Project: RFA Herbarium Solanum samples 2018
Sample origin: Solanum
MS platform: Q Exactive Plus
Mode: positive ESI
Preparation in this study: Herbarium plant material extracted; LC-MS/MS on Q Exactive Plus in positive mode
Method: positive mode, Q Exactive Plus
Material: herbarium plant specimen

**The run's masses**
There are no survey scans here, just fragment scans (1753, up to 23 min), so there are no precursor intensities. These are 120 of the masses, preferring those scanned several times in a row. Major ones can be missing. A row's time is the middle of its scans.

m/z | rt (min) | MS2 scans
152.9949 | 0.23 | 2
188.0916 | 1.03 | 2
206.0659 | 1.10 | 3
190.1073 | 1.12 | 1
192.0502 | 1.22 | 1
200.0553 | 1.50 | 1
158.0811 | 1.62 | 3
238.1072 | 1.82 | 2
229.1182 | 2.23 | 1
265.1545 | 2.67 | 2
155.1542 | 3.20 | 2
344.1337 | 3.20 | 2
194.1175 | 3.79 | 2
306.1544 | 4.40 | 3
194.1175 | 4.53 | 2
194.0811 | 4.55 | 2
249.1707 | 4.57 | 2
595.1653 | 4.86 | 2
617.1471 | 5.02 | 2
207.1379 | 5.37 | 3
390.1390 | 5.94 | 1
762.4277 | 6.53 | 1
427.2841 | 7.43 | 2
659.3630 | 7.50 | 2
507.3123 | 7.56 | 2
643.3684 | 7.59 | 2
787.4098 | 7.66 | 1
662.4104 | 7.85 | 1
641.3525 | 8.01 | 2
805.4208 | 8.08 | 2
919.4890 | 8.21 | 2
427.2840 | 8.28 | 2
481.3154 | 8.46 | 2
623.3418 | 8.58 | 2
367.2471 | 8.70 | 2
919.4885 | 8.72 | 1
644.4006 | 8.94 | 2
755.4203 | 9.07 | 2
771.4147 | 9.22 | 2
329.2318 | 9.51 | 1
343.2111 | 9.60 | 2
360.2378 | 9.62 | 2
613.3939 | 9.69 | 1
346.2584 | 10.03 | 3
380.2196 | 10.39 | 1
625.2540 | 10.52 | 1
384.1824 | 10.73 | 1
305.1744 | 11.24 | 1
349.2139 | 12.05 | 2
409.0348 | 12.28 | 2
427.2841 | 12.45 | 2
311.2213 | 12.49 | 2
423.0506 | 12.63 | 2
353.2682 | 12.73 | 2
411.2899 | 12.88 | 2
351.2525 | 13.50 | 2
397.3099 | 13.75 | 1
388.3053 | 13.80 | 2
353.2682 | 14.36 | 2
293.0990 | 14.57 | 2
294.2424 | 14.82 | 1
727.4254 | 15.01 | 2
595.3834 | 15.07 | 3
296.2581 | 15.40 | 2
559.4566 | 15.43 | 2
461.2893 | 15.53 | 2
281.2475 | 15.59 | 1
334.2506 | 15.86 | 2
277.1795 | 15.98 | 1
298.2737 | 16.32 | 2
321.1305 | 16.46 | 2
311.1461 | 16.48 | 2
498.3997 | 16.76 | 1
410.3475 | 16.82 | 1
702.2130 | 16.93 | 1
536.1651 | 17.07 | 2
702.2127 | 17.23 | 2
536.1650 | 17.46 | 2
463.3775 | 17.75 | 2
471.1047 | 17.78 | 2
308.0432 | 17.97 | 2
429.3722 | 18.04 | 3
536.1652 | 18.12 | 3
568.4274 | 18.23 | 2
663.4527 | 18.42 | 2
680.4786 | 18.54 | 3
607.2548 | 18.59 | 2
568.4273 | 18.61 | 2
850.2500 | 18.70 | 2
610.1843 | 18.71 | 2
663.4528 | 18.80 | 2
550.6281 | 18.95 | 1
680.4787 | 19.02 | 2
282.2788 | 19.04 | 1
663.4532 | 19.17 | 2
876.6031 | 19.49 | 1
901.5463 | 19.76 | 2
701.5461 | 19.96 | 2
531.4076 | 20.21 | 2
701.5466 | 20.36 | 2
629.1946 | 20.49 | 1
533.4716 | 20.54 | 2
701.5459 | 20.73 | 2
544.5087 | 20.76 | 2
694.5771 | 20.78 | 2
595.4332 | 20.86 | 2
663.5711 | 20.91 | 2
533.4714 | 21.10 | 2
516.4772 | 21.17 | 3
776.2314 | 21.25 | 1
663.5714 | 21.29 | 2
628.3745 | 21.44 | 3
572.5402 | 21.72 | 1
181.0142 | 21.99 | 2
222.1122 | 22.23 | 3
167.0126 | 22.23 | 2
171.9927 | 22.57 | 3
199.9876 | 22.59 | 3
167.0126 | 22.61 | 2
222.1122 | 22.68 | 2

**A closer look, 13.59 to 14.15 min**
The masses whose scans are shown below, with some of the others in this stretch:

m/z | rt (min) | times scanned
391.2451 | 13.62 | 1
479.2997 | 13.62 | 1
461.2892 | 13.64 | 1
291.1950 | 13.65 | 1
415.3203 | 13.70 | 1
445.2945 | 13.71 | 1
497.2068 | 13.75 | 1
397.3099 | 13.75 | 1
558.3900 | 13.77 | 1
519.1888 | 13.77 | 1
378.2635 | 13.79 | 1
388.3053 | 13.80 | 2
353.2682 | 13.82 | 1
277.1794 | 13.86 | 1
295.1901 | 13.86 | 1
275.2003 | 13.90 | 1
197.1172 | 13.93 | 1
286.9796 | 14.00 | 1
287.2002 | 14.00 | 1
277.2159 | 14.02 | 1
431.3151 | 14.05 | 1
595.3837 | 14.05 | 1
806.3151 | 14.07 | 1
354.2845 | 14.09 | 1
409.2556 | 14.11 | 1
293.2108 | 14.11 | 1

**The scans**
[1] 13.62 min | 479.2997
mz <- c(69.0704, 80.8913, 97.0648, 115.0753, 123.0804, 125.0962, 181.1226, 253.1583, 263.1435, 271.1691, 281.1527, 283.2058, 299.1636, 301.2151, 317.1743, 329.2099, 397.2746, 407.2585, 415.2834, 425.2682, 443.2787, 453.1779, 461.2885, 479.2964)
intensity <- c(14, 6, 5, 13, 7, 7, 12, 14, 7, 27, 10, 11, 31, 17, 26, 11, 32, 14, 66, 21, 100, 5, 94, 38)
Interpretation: The ion is C27H43O7+. Estimated probability 0.99.
Fragment ions:
- 69.0704 C5H9+
- 97.0648 C6H9O+
- 115.0753 C6H11O2+
- 123.0804 C8H11O+
- 125.0962 C8H13O+
- 181.1226 C11H17O2+
- 253.1583 C18H21O+
- 263.1435 C19H19O+
- 271.1691 C18H23O2+
- 283.2058 C20H27O+
- 301.2151 C20H29O2+
- 317.1743 C19H25O4+
- 329.2099 C21H29O3+
- 397.2746 C26H37O3+
- 407.2585 C27H35O3+
- 415.2834 C26H39O4+
- 425.2682 C27H37O4+
- 443.2787 C27H39O5+
- 461.2885 C27H41O6+
- 479.2964 precursor

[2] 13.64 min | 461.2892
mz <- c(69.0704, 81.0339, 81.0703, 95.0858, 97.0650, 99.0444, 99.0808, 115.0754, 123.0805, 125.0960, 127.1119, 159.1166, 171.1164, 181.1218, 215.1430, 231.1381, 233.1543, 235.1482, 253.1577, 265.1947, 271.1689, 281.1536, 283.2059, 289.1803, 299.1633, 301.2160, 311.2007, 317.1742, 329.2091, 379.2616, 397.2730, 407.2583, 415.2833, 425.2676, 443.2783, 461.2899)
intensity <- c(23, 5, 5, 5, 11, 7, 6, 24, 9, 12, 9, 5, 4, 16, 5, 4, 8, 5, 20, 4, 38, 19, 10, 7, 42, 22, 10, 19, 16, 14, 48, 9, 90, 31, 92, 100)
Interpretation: The ion is C27H41O6+. Estimated probability 0.99.
Fragment ions:
- 69.0704 C5H9+
- 81.0339 C5H5O+
- 81.0703 C6H9+
- 95.0858 C7H11+
- 97.0650 C6H9O+
- 99.0444 C5H7O2+
- 99.0808 C6H11O+
- 115.0754 C6H11O2+
- 123.0805 C8H11O+
- 125.0960 C8H13O+
- 127.1119 C8H15O+
- 159.1166 C12H15+
- 171.1164 C13H15+
- 181.1218 C11H17O2+
- 215.1430 C15H19O+
- 231.1381 C15H19O2+
- 233.1543 C15H21O2+
- 235.1482 C18H19+
- 253.1577 C18H21O+
- 265.1947 C20H25+
- 271.1689 C18H23O2+
- 283.2059 C20H27O+
- 289.1803 C18H25O3+
- 299.1633 C19H23O3+
- 301.2160 C20H29O2+
- 311.2007 C21H27O2+
- 317.1742 C19H25O4+
- 397.2730 C26H37O3+
- 407.2583 C27H35O3+
- 415.2833 C26H39O4+
- 425.2676 C27H37O4+
- 443.2783 C27H39O5+
- 461.2899 precursor

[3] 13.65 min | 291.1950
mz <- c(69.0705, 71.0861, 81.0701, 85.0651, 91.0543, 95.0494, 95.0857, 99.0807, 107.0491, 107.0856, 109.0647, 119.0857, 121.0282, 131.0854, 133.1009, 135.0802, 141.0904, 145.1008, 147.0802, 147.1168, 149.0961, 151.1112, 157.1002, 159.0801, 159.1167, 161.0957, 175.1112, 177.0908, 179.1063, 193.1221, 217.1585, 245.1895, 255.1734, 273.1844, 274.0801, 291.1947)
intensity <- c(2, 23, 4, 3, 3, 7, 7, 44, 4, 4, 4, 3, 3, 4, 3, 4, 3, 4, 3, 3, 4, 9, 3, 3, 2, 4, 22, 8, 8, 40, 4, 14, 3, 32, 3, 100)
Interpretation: The ion is C18H27O3+. Estimated probability 1.00.
Fragment ions:
- 69.0705 C5H9+
- 71.0861 C5H11+
- 81.0701 C6H9+
- 85.0651 C5H9O+
- 91.0543 C7H7+
- 95.0494 C6H7O+
- 95.0857 C7H11+
- 99.0807 C6H11O+
- 107.0491 C7H7O+
- 107.0856 C8H11+
- 109.0647 C7H9O+
- 119.0857 C9H11+
- 121.0282 C7H5O2+
- 131.0854 C10H11+
- 133.1009 C10H13+
- 135.0802 C9H11O+
- 141.0904 C8H13O2+
- 145.1008 C11H13+
- 147.0802 C10H11O+
- 147.1168 C11H15+
- 149.0961 C10H13O+
- 151.1112 C10H15O+
- 157.1002 C12H13+
- 159.0801 C11H11O+
- 159.1167 C12H15+
- 161.0957 C11H13O+
- 175.1112 C12H15O+
- 177.0908 C11H13O2+
- 179.1063 C11H15O2+
- 193.1221 C12H17O2+
- 217.1585 C15H21O+
- 245.1895 C17H25O+
- 255.1734 C18H23O+
- 273.1844 C18H25O2+
- 291.1947 precursor

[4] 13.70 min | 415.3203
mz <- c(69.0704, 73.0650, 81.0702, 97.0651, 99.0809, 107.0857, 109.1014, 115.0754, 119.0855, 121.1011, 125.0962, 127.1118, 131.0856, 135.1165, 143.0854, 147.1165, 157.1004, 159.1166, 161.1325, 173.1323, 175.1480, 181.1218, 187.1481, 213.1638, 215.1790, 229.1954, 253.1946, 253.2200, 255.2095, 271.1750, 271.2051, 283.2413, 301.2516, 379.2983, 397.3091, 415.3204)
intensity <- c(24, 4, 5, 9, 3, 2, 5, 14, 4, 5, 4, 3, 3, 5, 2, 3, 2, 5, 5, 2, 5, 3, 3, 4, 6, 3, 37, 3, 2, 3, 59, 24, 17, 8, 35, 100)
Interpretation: The ion is C27H43O3+. Estimated probability 1.00.
Fragment ions:
- 69.0704 C5H9+
- 73.0650 C4H9O+
- 81.0702 C6H9+
- 97.0651 C6H9O+
- 99.0809 C6H11O+
- 109.1014 C8H13+
- 115.0754 C6H11O2+
- 119.0855 C9H11+
- 121.1011 C9H13+
- 125.0962 C8H13O+
- 127.1118 C8H15O+
- 131.0856 C10H11+
- 135.1165 C10H15+
- 147.1165 C11H15+
- 159.1166 C12H15+
- 161.1325 C12H17+
- 175.1480 C13H19+
- 181.1218 C11H17O2+
- 187.1481 C14H19+
- 213.1638 C16H21+
- 215.1790 C16H23+
- 229.1954 C17H25+
- 253.1946 C19H25+
- 271.2051 C19H27O+
- 283.2413 C21H31+
- 301.2516 C21H33O+
- 379.2983 C27H39O+
- 397.3091 C27H41O2+
- 415.3204 precursor

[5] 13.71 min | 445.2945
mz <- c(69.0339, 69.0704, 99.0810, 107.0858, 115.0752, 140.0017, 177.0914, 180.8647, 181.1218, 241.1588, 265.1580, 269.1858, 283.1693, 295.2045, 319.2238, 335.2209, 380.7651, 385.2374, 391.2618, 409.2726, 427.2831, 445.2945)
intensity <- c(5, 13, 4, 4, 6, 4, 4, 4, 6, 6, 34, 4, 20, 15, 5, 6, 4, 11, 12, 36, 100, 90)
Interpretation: The ion is C27H41O5+. Estimated probability 0.98.
Fragment ions:
- 69.0339 C4H5O+
- 69.0704 C5H9+
- 99.0810 C6H11O+
- 107.0858 C8H11+
- 115.0752 C6H11O2+
- 177.0914 C11H13O2+
- 181.1218 C11H17O2+
- 241.1588 C17H21O+
- 283.1693 C19H23O2+
- 295.2045 C21H27O+
- 335.2209 C20H31O4+
- 385.2374 C24H33O4+
- 391.2618 C27H35O2+
- 409.2726 C27H37O3+
- 427.2831 C27H39O4+
- 445.2945 precursor

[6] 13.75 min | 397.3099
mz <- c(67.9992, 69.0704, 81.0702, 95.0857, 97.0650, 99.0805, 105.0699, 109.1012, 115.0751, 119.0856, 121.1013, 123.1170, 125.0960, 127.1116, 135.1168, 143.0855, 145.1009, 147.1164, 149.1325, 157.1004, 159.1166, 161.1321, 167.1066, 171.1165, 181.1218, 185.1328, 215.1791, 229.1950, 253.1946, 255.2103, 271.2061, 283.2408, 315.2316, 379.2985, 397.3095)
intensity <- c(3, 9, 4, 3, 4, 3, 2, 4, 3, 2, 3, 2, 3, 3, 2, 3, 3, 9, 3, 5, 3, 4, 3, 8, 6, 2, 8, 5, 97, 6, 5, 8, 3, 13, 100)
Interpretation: The ion is C27H41O2+. Estimated probability 1.00.
Fragment ions:
- 69.0704 C5H9+
- 147.1164 C11H15+
- 157.1004 C12H13+
- 161.1321 C12H17+
- 171.1165 C13H15+
- 181.1218 C11H17O2+
- 215.1791 C16H23+
- 229.1950 C17H25+
- 253.1946 C19H25+
- 255.2103 C19H27+
- 271.2061 C19H27O+
- 379.2985 C27H39O+
- 397.3095 precursor

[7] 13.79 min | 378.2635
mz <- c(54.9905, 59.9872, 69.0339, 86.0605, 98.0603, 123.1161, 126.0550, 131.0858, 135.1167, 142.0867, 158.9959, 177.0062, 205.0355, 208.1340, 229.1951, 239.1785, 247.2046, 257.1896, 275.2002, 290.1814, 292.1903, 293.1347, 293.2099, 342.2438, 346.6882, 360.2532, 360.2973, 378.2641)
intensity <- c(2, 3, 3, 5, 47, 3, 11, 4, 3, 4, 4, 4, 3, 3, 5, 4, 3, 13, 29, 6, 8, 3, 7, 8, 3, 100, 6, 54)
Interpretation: The ion is C22H36NO4+. Estimated probability 0.96.
Fragment ions:
- 86.0605 C4H8NO+
- 98.0603 C5H8NO+
- 126.0550 C6H8NO2+
- 229.1951 C17H25+
- 257.1896 C18H25O+
- 275.2002 C18H27O2+
- 292.1903 C17H26NO3+
- 360.2532 C22H34NO3+
- 378.2641 precursor

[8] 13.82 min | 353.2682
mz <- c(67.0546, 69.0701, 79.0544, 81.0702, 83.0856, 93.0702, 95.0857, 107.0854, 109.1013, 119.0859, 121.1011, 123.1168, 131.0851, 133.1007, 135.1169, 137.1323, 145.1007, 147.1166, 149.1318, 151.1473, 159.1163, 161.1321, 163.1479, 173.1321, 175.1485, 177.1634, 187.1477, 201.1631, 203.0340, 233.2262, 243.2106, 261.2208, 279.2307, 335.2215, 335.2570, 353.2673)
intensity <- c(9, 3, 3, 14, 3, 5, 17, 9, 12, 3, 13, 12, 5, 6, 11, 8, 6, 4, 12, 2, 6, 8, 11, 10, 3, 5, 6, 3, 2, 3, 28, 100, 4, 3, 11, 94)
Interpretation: The ion is C21H37O4+. Estimated probability 1.00. Class: Fatty Acyls.
Fragment ions:
- 67.0546 C5H7+
- 81.0702 C6H9+
- 93.0702 C7H9+
- 95.0857 C7H11+
- 107.0854 C8H11+
- 109.1013 C8H13+
- 121.1011 C9H13+
- 123.1168 C9H15+
- 131.0851 C10H11+
- 133.1007 C10H13+
- 135.1169 C10H15+
- 137.1323 C10H17+
- 145.1007 C11H13+
- 147.1166 C11H15+
- 149.1318 C11H17+
- 159.1163 C12H15+
- 161.1321 C12H17+
- 163.1479 C12H19+
- 173.1321 C13H17+
- 177.1634 C13H21+
- 187.1477 C14H19+
- 243.2106 C18H27+
- 261.2208 C18H29O+
- 335.2570 C21H35O3+
- 353.2673 precursor

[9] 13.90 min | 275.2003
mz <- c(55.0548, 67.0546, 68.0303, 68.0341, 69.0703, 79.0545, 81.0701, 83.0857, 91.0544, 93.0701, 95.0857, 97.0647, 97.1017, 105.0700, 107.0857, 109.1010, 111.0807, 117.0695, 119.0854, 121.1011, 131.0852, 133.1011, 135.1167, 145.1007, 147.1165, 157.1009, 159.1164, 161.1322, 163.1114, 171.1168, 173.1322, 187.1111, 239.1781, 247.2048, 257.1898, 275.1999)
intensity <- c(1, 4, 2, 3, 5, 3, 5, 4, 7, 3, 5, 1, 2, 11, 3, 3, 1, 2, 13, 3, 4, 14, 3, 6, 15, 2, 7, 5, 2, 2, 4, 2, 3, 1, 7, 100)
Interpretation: The ion is C18H27O2+. Estimated probability 1.00. Class: Fatty Acyls.
Fragment ions:
- 55.0548 C4H7+
- 67.0546 C5H7+
- 69.0703 C5H9+
- 79.0545 C6H7+
- 81.0701 C6H9+
- 83.0857 C6H11+
- 91.0544 C7H7+
- 93.0701 C7H9+
- 95.0857 C7H11+
- 97.0647 C6H9O+
- 97.1017 C7H13+
- 105.0700 C8H9+
- 107.0857 C8H11+
- 109.1010 C8H13+
- 111.0807 C7H11O+
- 117.0695 C9H9+
- 119.0854 C9H11+
- 121.1011 C9H13+
- 131.0852 C10H11+
- 133.1011 C10H13+
- 135.1167 C10H15+
- 145.1007 C11H13+
- 147.1165 C11H15+
- 157.1009 C12H13+
- 159.1164 C12H15+
- 161.1322 C12H17+
- 163.1114 C11H15O+
- 171.1168 C13H15+
- 173.1322 C13H17+
- 187.1111 C13H15O+
- 247.2048 C17H27O+
- 257.1898 C18H25O+
- 275.1999 precursor

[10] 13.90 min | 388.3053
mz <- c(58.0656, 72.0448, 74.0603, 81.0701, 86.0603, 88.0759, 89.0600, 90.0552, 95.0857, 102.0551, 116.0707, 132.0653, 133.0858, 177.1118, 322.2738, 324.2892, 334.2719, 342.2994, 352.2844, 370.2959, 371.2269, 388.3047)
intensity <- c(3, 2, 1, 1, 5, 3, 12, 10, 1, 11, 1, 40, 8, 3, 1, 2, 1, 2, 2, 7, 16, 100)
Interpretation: The ion is C21H42NO5+. Estimated probability 0.96.
Fragment ions:
- 58.0656 C3H8N+
- 72.0448 C3H6NO+
- 86.0603 C4H8NO+
- 88.0759 C4H10NO+
- 90.0552 C3H8NO2+
- 102.0551 C4H8NO2+
- 132.0653 C5H10NO3+
- 324.2892 C20H38NO2+
- 342.2994 C20H40NO3+
- 352.2844 C21H38NO3+
- 370.2959 C21H40NO4+
- 388.3047 precursor

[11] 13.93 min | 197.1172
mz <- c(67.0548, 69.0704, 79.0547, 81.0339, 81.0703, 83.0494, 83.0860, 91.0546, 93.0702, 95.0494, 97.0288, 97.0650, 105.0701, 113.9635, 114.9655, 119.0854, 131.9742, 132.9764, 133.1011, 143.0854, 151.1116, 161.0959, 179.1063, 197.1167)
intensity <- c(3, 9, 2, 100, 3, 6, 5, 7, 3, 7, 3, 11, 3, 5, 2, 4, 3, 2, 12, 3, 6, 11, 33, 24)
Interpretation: Likely formula C11H16O3 ([M+H]+, ion C11H17O3+). Estimated probability 0.96.
Ranked candidates for C11H16O3 [M+H]+:
- 7-(furan-2-yl)heptanoic acid, O=C(O)CCCCCCc1ccco1 (in silico): 0.15
- other: 0.85
Fragment ions:
- 69.0704 C5H9+
- 81.0339 C5H5O+
- 83.0494 C5H7O+
- 83.0860 C6H11+
- 91.0546 C7H7+
- 95.0494 C6H7O+
- 97.0650 C6H9O+
- 119.0854 C9H11+
- 133.1011 C10H13+
- 151.1116 C10H15O+
- 161.0959 C11H13O+
- 179.1063 C11H15O2+
- 197.1167 precursor

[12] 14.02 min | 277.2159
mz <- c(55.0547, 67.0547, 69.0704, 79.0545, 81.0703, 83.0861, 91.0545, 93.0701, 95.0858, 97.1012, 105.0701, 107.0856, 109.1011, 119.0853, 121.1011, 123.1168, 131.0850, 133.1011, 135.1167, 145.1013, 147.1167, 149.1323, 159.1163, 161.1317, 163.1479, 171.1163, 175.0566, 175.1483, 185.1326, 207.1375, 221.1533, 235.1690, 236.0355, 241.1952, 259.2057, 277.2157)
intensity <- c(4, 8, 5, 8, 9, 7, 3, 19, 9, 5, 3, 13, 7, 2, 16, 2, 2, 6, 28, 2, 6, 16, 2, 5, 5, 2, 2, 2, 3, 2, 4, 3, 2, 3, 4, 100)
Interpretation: The ion is C18H29O2+. Estimated probability 1.00.
Fragment ions:
- 55.0547 C4H7+
- 67.0547 C5H7+
- 69.0704 C5H9+
- 79.0545 C6H7+
- 81.0703 C6H9+
- 83.0861 C6H11+
- 91.0545 C7H7+
- 93.0701 C7H9+
- 95.0858 C7H11+
- 97.1012 C7H13+
- 105.0701 C8H9+
- 107.0856 C8H11+
- 109.1011 C8H13+
- 119.0853 C9H11+
- 121.1011 C9H13+
- 123.1168 C9H15+
- 131.0850 C10H11+
- 133.1011 C10H13+
- 135.1167 C10H15+
- 145.1013 C11H13+
- 147.1167 C11H15+
- 149.1323 C11H17+
- 159.1163 C12H15+
- 161.1317 C12H17+
- 163.1479 C12H19+
- 175.1483 C13H19+
- 207.1375 C13H19O2+
- 221.1533 C14H21O2+
- 235.1690 C15H23O2+
- 241.1952 C18H25+
- 259.2057 C18H27O+
- 277.2157 precursor

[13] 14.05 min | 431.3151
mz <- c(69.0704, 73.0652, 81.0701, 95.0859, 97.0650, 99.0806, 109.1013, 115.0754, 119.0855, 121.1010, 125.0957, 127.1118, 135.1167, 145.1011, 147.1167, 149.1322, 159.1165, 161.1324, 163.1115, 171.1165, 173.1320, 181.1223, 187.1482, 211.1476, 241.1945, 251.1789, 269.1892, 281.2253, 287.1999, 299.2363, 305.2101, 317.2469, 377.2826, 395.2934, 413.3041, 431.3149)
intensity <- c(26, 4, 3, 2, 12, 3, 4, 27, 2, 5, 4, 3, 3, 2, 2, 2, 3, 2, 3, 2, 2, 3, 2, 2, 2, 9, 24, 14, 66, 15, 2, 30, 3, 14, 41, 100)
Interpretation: The ion is C27H43O4+. Estimated probability 1.00.
Fragment ions:
- 69.0704 C5H9+
- 73.0652 C4H9O+
- 81.0701 C6H9+
- 97.0650 C6H9O+
- 99.0806 C6H11O+
- 109.1013 C8H13+
- 115.0754 C6H11O2+
- 121.1010 C9H13+
- 125.0957 C8H13O+
- 127.1118 C8H15O+
- 135.1167 C10H15+
- 159.1165 C12H15+
- 163.1115 C11H15O+
- 269.1892 C19H25O+
- 281.2253 C21H29+
- 287.1999 C19H27O2+
- 299.2363 C21H31O+
- 317.2469 C21H33O2+
- 395.2934 C27H39O2+
- 413.3041 C27H41O3+
- 431.3149 precursor

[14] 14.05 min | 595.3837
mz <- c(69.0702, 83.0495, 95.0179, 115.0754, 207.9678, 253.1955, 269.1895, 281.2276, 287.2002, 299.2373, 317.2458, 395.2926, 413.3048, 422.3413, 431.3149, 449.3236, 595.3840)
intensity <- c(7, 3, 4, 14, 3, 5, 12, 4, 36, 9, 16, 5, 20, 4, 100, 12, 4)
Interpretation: Likely formula C33H54O9 ([M+H]+, ion C33H55O9+). Estimated probability 0.70.
Fragment ions:
- 69.0702 C5H9+
- 115.0754 C6H11O2+
- 253.1955 C19H25+
- 269.1895 C19H25O+
- 287.2002 C19H27O2+
- 299.2373 C21H31O+
- 413.3048 C27H41O3+
- 431.3149 C27H43O4+
- 595.3840 precursor

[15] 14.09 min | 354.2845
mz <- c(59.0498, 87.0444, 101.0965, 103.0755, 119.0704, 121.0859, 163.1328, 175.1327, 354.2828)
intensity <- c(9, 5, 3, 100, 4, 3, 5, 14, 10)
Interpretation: Likely formula C17H36O6 ([M+NH4]+, ion C17H40NO6+). Estimated probability 0.93. Class: Organooxygen compounds.
Ranked candidates for C17H36O6 [M+NH4]+:
- CCCCOCCOCCOCOCCOCCOCCCC: 0.42
- other: 0.58
Fragment ions:
- 59.0498 C3H7O+
- 87.0444 C4H7O2+
- 103.0755 C5H11O2+
- 119.0704 C5H11O3+
- 163.1328 C8H19O3+
- 175.1327 C9H19O3+
- 354.2828 precursor

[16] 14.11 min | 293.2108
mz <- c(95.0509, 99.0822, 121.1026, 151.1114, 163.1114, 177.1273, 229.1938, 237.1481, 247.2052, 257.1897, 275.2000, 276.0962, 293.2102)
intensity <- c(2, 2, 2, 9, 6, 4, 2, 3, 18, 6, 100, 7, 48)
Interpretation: Likely formula C18H28O3 ([M+H]+, ion C18H29O3+). Estimated probability 0.81.
Fragment ions:
- 151.1114 C10H15O+
- 163.1114 C11H15O+
- 247.2052 C17H27O+
- 257.1897 C18H25O+
- 275.2000 C18H27O2+
- 293.2102 precursor

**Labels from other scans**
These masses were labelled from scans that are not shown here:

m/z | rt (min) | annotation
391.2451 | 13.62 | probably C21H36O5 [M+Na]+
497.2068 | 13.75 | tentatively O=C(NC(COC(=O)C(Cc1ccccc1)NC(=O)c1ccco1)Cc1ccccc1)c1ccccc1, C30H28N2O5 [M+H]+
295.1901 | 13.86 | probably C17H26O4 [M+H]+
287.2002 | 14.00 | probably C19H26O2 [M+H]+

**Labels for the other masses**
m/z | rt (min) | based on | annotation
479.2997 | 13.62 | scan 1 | C27H43O7+
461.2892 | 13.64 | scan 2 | C27H41O6+
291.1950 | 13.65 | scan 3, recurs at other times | C18H27O3+ (perhaps background, or a peak's tail)
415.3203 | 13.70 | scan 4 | C27H43O3+
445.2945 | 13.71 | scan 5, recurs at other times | C27H41O5+ (perhaps background, or a peak's tail)
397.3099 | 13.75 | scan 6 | C27H41O2+
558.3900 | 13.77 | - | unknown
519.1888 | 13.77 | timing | probably [M+Na]+ of the molecule that gives 497.2068 (C30H28N2O5)
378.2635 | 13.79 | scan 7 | C22H36NO4+
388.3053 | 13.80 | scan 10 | C21H42NO5+
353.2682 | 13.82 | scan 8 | C21H37O4+
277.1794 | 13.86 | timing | probably [M+H-H2O]+ of the molecule that gives 295.1901 (C17H26O4)
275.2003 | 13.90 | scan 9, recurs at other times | C18H27O2+ (perhaps background, or a peak's tail)
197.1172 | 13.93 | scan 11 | probably C11H16O3 [M+H]+
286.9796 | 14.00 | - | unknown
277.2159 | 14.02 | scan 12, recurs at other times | C18H29O2+ (perhaps background, or a peak's tail)
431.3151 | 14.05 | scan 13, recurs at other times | C27H43O4+ (perhaps background, or a peak's tail)
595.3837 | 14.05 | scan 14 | probably C33H54O9 [M+H]+
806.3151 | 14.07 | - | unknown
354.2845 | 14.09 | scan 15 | probably C17H36O6 [M+NH4]+
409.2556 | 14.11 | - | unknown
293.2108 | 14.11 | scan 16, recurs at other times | probably C18H28O3 [M+H]+ (perhaps background, or a peak's tail)

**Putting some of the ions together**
- At 13.75 min, 2 masses probably come from one molecule, tentatively O=C(NC(COC(=O)C(Cc1ccccc1)NC(=O)c1ccco1)Cc1ccccc1)c1ccccc1 (C30H28N2O5): 497.2068 [M+H]+ and 519.1888 [M+Na]+.
- At 13.86 min, 2 masses probably come from one molecule, C17H26O4: 295.1901 [M+H]+ and 277.1794 [M+H-H2O]+.